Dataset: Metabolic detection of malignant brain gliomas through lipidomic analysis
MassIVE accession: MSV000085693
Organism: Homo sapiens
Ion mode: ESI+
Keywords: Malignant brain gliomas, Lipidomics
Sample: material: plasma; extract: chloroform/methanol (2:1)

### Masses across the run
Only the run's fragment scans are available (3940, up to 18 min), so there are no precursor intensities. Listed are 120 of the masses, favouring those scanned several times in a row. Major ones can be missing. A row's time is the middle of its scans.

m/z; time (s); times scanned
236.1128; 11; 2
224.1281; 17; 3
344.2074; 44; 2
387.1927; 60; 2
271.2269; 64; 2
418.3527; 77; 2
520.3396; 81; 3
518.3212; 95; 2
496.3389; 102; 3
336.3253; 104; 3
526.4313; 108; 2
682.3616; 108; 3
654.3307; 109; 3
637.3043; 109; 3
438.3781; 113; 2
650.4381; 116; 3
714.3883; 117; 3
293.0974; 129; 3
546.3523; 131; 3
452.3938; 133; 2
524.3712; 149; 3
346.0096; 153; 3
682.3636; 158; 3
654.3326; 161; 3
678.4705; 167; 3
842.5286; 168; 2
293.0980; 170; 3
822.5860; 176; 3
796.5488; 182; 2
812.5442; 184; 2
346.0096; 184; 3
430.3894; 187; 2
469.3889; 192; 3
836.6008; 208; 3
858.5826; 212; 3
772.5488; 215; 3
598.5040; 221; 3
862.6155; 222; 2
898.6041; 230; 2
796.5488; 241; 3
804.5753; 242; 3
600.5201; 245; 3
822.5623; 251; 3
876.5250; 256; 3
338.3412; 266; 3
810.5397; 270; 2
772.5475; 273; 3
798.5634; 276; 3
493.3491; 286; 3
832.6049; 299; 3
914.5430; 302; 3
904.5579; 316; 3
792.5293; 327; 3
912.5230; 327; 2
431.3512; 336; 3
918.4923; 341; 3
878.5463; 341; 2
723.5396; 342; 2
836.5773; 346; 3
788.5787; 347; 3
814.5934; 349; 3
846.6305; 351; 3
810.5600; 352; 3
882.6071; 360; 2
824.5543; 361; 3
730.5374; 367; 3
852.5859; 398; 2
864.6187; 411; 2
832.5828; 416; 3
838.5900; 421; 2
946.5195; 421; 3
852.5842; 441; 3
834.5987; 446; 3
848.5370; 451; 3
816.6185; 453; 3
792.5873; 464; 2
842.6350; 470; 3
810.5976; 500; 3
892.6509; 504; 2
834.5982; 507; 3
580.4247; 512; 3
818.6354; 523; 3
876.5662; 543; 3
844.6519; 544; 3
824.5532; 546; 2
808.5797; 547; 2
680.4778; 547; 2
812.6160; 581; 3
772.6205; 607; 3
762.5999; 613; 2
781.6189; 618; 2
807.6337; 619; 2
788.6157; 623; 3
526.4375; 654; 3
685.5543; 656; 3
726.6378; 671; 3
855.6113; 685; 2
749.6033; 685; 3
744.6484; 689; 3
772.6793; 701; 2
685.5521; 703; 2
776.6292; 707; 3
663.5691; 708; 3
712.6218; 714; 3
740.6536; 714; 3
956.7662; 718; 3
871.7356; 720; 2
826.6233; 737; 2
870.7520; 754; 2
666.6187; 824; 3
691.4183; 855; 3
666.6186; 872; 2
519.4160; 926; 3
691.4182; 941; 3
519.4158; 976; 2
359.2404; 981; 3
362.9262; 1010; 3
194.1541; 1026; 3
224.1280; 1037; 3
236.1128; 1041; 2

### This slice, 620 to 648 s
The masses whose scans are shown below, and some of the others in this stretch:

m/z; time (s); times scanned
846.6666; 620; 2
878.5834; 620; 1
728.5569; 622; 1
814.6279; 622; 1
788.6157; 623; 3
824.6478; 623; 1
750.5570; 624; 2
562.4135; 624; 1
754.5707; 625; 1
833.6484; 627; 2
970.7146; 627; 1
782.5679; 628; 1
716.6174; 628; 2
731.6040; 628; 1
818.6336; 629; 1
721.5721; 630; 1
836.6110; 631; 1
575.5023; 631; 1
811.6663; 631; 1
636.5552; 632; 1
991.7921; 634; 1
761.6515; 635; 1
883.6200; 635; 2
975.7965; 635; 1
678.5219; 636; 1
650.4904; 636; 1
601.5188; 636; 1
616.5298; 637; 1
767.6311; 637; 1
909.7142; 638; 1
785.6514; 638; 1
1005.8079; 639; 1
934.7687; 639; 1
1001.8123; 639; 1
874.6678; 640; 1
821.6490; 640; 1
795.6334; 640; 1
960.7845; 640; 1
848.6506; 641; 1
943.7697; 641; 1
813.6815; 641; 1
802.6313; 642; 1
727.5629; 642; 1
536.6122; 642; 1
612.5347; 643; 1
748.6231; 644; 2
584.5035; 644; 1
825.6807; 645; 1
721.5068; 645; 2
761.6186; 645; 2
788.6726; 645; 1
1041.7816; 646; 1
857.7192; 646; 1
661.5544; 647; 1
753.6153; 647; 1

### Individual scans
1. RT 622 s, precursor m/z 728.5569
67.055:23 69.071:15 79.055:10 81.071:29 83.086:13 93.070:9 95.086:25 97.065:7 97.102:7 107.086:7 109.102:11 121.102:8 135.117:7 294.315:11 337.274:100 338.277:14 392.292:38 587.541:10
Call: C41H79NO7P+; most likely C41H78NO7P as [M+H]+. No structure assigned.
Annotated peaks:
67.055 C5H7+
69.071 C5H9+
79.055 C6H7+
81.071 C6H9+
83.086 C6H11+
93.070 C7H9+
95.086 C7H11+
97.065 C6H9O+
97.102 C7H13+
107.086 C8H11+
109.102 C8H13+
121.102 C9H13+
135.117 C10H15+
294.315 C20H40N+
337.274 C21H37O3+
392.292 C20H43NO4P+
587.541 C39H71O3+

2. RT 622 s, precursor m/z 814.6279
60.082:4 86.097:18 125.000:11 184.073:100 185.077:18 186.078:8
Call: Fragments are those of a phosphatidylcholine. Mass fits PC 38:2, C46H88NO8P, as [M+H]+.
Annotated peaks:
60.082 C3H10N+
86.097 C5H12N+
125.000 C2H6O4P+

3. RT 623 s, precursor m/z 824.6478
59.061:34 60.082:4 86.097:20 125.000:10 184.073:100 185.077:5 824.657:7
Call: [M+H]+ of PC O-40:4, C48H90NO7P (rule-based lipid annotation). Only the total of carbons and double bonds is known.
Annotated peaks:
60.082 C3H10N+
86.097 C5H12N+
125.000 C2H6O4P+
824.657 C48H91NO7P+ (precursor)

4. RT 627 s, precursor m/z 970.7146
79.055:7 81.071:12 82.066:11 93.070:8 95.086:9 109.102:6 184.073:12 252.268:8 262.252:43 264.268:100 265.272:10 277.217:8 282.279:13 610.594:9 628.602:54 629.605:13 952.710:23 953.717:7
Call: C54H100NO13+; most likely C54H99NO13 as [M+H]+. No structure assigned.
Annotated peaks:
79.055 C6H7+
81.071 C6H9+
82.066 C5H8N+
93.070 C7H9+
95.086 C7H11+
109.102 C8H13+
252.268 C17H34N+
262.252 C18H32N+
264.268 C18H34N+
277.217 C18H29O2+
282.279 C18H36NO+
610.594 C42H76NO+
952.710 C54H98NO12+ (loss of H2O)

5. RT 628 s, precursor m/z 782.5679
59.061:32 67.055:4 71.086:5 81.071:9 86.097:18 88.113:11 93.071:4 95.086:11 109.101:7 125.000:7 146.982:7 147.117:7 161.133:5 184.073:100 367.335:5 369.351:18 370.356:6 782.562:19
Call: Ion formula probably C44H81NO8P+.
Annotated peaks:
67.055 C5H7+
71.086 C5H11+
81.071 C6H9+
86.097 C5H12N+
88.113 C5H14N+
93.071 C7H9+
95.086 C7H11+
109.101 C8H13+
125.000 C2H6O4P+
147.117 C11H15+
161.133 C12H17+
367.335 C27H43+
369.351 C27H45+

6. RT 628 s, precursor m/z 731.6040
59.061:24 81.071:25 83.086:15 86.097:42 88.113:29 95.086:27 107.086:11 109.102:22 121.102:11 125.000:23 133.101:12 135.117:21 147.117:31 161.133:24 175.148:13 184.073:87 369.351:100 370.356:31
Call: Level 3: SM 36:1;O2 | C41H83N2O6P | [M+H]+.
Annotated peaks:
59.061 C2H7N2+
81.071 C6H9+
83.086 C6H11+
86.097 C5H12N+
88.113 C5H14N+
95.086 C7H11+
107.086 C8H11+
109.102 C8H13+
121.102 C9H13+
125.000 C2H6O4P+
133.101 C10H13+
135.117 C10H15+
147.117 C11H15+
161.133 C12H17+
175.148 C13H19+

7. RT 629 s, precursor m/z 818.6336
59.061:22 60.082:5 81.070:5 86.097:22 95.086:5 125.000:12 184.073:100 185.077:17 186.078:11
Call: Fragments with one fitting formula: 86.097 C5H12N+, 59.061 C2H7N2+. No formula scored well. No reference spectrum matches.

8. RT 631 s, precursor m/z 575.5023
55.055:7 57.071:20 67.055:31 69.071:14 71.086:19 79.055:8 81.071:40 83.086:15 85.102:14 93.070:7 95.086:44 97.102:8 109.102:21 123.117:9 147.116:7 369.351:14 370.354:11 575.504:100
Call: C37H67O4+; most likely C37H68O5 as [M+H-H2O]+. No structure assigned.
Annotated peaks:
55.055 C4H7+
57.071 C4H9+
67.055 C5H7+
69.071 C5H9+
71.086 C5H11+
79.055 C6H7+
81.071 C6H9+
83.086 C6H11+
85.102 C6H13+
93.070 C7H9+
95.086 C7H11+
97.102 C7H13+
109.102 C8H13+
123.117 C9H15+
369.351 C27H45+
575.504 C37H67O4+ (precursor)

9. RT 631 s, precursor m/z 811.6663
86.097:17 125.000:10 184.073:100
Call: Lipid: SM 42:3;O2 (C47H91N2O6P, [M+H]+).
Annotated peaks:
86.097 C5H12N+
125.000 C2H6O4P+

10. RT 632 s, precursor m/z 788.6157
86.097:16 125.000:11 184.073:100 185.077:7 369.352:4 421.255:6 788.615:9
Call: phosphatidylcholine; PC 36:1; C44H86NO8P; [M+H]+. Only the total of carbons and double bonds is known.
Annotated peaks:
86.097 C5H12N+
125.000 C2H6O4P+
369.352 C27H45+
788.615 C44H87NO8P+ (precursor)

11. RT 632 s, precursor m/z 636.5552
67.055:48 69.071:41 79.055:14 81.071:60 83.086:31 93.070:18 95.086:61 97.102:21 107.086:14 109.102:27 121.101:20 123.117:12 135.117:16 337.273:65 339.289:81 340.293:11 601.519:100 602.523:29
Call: Level 3: DG 18:1_18:2 | C39H70O5 | [M+NH4]+.
Annotated peaks:
67.055 C5H7+
69.071 C5H9+
79.055 C6H7+
81.071 C6H9+
83.086 C6H11+
93.070 C7H9+
95.086 C7H11+
97.102 C7H13+
107.086 C8H11+
109.102 C8H13+
121.101 C9H13+
123.117 C9H15+
135.117 C10H15+
337.273 C21H37O3+
339.289 C21H39O3+
601.519 C39H69O4+ (loss of H2O + NH3)

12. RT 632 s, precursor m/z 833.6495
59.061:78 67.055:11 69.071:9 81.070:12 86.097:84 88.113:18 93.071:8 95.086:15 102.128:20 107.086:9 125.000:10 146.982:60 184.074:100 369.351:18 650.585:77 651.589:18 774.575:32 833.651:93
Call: Elutes with scan 9, and the two masses fit one molecule, C47H91N2O6P, as [M+H]+ there and [M+Na]+ here. The ion is then C47H91N2NaO6P+.
Annotated peaks:
59.061 C2H7N2+
67.055 C5H7+
69.071 C5H9+
81.070 C6H9+
86.097 C5H12N+
88.113 C5H14N+
93.071 C7H9+
95.086 C7H11+
102.128 C6H16N+
107.086 C8H11+
146.982 C2H5NaO4P+
774.575 C44H82NNaO6P+ (loss of C3H9N)
833.651 C47H91N2NaO6P+ (precursor)

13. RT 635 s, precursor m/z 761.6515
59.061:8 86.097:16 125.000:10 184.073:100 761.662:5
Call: SM 38:0;O2, C43H89N2O6P, [M+H]+; sphingomyelin by its class-specific fragments.
Annotated peaks:
59.061 C2H7N2+
86.097 C5H12N+
125.000 C2H6O4P+
761.662 C43H90N2O6P+ (precursor)

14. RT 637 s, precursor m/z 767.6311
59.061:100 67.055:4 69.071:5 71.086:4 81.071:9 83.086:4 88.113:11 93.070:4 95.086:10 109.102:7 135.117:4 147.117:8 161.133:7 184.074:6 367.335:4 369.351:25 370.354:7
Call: Fragments with one fitting formula: 161.133 C12H17+, 147.117 C11H15+, 109.102 C8H13+, 95.086 C7H11+, 88.113 C5H14N+, 81.071 C6H9+, 69.071 C5H9+, 59.061 C2H7N2+. No formula scored well. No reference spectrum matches.

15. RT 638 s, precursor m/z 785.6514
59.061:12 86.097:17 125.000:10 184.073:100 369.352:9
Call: Lipid: SM 40:2;O2 (C45H89N2O6P, [M+H]+). Sum composition; the individual chains are not resolved.
Annotated peaks:
59.061 C2H7N2+
86.097 C5H12N+
125.000 C2H6O4P+
369.352 C27H45+

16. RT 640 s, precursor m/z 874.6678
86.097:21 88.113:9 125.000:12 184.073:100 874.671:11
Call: [M+H]+ of PC O-44:7, C52H92NO7P (rule-based lipid annotation).
Annotated peaks:
86.097 C5H12N+
88.113 C5H14N+
125.000 C2H6O4P+
874.671 C52H93NO7P+ (precursor)

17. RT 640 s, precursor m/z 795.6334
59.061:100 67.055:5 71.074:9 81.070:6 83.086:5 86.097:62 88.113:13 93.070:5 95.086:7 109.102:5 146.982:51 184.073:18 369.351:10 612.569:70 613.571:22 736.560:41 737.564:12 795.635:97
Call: Lipid SM 39:1;O2 (C44H89N2O6P, [M+Na]+); chains and positions are not fixed.
Annotated peaks:
59.061 C2H7N2+
67.055 C5H7+
81.070 C6H9+
83.086 C6H11+
86.097 C5H12N+
88.113 C5H14N+
93.070 C7H9+
95.086 C7H11+
109.102 C8H13+
736.560 C41H80NNaO6P+ (loss of C3H9N)
795.635 C44H89N2NaO6P+ (precursor)

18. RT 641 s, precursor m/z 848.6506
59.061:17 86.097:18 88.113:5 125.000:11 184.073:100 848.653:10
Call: Lipid: PC O-42:6 (C50H90NO7P, [M+H]+).
Annotated peaks:
86.097 C5H12N+
88.113 C5H14N+
125.000 C2H6O4P+
848.653 C50H91NO7P+ (precursor)

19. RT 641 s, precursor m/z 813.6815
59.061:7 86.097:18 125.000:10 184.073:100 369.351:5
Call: Lipid: SM 42:2;O2 (C47H93N2O6P, [M+H]+).
Annotated peaks:
59.061 C2H7N2+
86.097 C5H12N+
125.000 C2H6O4P+

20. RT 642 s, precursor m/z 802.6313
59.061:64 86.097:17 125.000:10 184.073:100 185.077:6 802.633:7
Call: PC 37:1, C45H88NO8P, [M+H]+; phosphatidylcholine by its class-specific fragments.
Annotated peaks:
86.097 C5H12N+
125.000 C2H6O4P+
802.633 C45H89NO8P+ (precursor)

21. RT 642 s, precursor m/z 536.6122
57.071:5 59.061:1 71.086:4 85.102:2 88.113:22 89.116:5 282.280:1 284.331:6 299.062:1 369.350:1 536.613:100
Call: Ion formula C37H78N+; adduct and structure open.
Annotated peaks:
57.071 C4H9+
71.086 C5H11+
85.102 C6H13+
88.113 C5H14N+
284.331 C19H42N+
536.613 C37H78N+ (precursor)

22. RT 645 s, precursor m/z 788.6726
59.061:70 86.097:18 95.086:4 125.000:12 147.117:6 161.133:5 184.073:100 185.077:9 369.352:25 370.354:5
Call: Fragments with one fitting formula: 147.117 C11H15+, 86.097 C5H12N+, 59.061 C2H7N2+. No formula scored well. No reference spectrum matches.

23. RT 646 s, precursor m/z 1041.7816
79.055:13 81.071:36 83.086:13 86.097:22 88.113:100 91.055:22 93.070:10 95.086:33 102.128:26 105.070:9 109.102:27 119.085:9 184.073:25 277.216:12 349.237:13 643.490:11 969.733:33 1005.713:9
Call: Fragments with one fitting formula: 119.085 C9H11+, 109.102 C8H13+, 105.070 C8H9+, 102.128 C6H16N+, 95.086 C7H11+, 93.070 C7H9+, 91.055 C7H7+, 88.113 C5H14N+, 86.097 C5H12N+, 83.086 C6H11+, 81.071 C6H9+, 79.055 C6H7+. No formula scored well. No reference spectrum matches.

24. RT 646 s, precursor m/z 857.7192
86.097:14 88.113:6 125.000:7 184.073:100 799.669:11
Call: Fragments with one fitting formula: 88.113 C5H14N+, 86.097 C5H12N+. No formula scored well. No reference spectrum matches.

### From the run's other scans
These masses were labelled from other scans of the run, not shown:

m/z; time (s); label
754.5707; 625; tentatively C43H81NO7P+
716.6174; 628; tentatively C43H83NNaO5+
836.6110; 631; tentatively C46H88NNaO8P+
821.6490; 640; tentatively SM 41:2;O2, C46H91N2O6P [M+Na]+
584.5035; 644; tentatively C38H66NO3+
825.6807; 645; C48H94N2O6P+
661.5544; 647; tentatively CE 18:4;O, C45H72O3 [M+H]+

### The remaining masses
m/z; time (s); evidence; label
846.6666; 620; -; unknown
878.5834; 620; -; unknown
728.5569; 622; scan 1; probably C41H78NO7P [M+H]+
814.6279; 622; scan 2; PC 38:2, C46H88NO8P [M+H]+
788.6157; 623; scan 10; PC 36:1, C44H86NO8P [M+H]+
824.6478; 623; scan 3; PC O-40:4, C48H90NO7P [M+H]+
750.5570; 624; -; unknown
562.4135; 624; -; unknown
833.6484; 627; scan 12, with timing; probably [M+Na]+ of the molecule that gives 811.6663 (SM 42:3;O2)
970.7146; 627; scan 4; probably C54H99NO13 [M+H]+
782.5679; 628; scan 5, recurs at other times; tentatively C44H81NO8P+ (perhaps background, or a peak's tail)
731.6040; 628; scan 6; SM 36:1;O2, C41H83N2O6P [M+H]+
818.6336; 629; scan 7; unknown
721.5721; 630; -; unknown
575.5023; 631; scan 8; probably C37H68O5 [M+H-H2O]+
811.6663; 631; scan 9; SM 42:3;O2, C47H91N2O6P [M+H]+
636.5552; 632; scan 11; DG 18:1_18:2, C39H70O5 [M+NH4]+
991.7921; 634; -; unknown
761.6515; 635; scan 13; SM 38:0;O2, C43H89N2O6P [M+H]+
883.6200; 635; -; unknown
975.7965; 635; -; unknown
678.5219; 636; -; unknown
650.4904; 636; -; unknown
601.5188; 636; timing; probably [M+H-H2O]+ of the molecule that gives 636.5552 (DG 18:1_18:2)
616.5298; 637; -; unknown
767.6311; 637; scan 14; unknown
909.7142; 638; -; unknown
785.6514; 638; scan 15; SM 40:2;O2, C45H89N2O6P [M+H]+
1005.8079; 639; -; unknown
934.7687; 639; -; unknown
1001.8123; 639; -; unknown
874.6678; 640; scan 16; PC O-44:7, C52H92NO7P [M+H]+
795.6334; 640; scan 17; SM 39:1;O2, C44H89N2O6P [M+Na]+
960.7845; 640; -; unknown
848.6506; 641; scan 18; PC O-42:6, C50H90NO7P [M+H]+
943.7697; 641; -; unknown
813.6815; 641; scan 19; SM 42:2;O2, C47H93N2O6P [M+H]+
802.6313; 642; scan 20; PC 37:1, C45H88NO8P [M+H]+
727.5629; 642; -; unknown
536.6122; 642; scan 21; C37H78N+
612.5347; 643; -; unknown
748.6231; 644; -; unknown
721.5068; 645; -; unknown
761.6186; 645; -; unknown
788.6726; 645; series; likely an ethoxylated polymer, in a series 44.026 Da apart in neutral mass
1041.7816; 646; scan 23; unknown
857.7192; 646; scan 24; unknown
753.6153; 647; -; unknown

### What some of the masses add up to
- At 631 s, 2 masses probably come from one molecule, SM 42:3;O2 (C47H91N2O6P): 811.6663 [M+H]+ and 833.6484 [M+Na]+.
- At 632 s, 2 masses probably come from one molecule, DG 18:1_18:2 (C39H70O5): 636.5552 [M+NH4]+ and 601.5188 [M+H-H2O]+.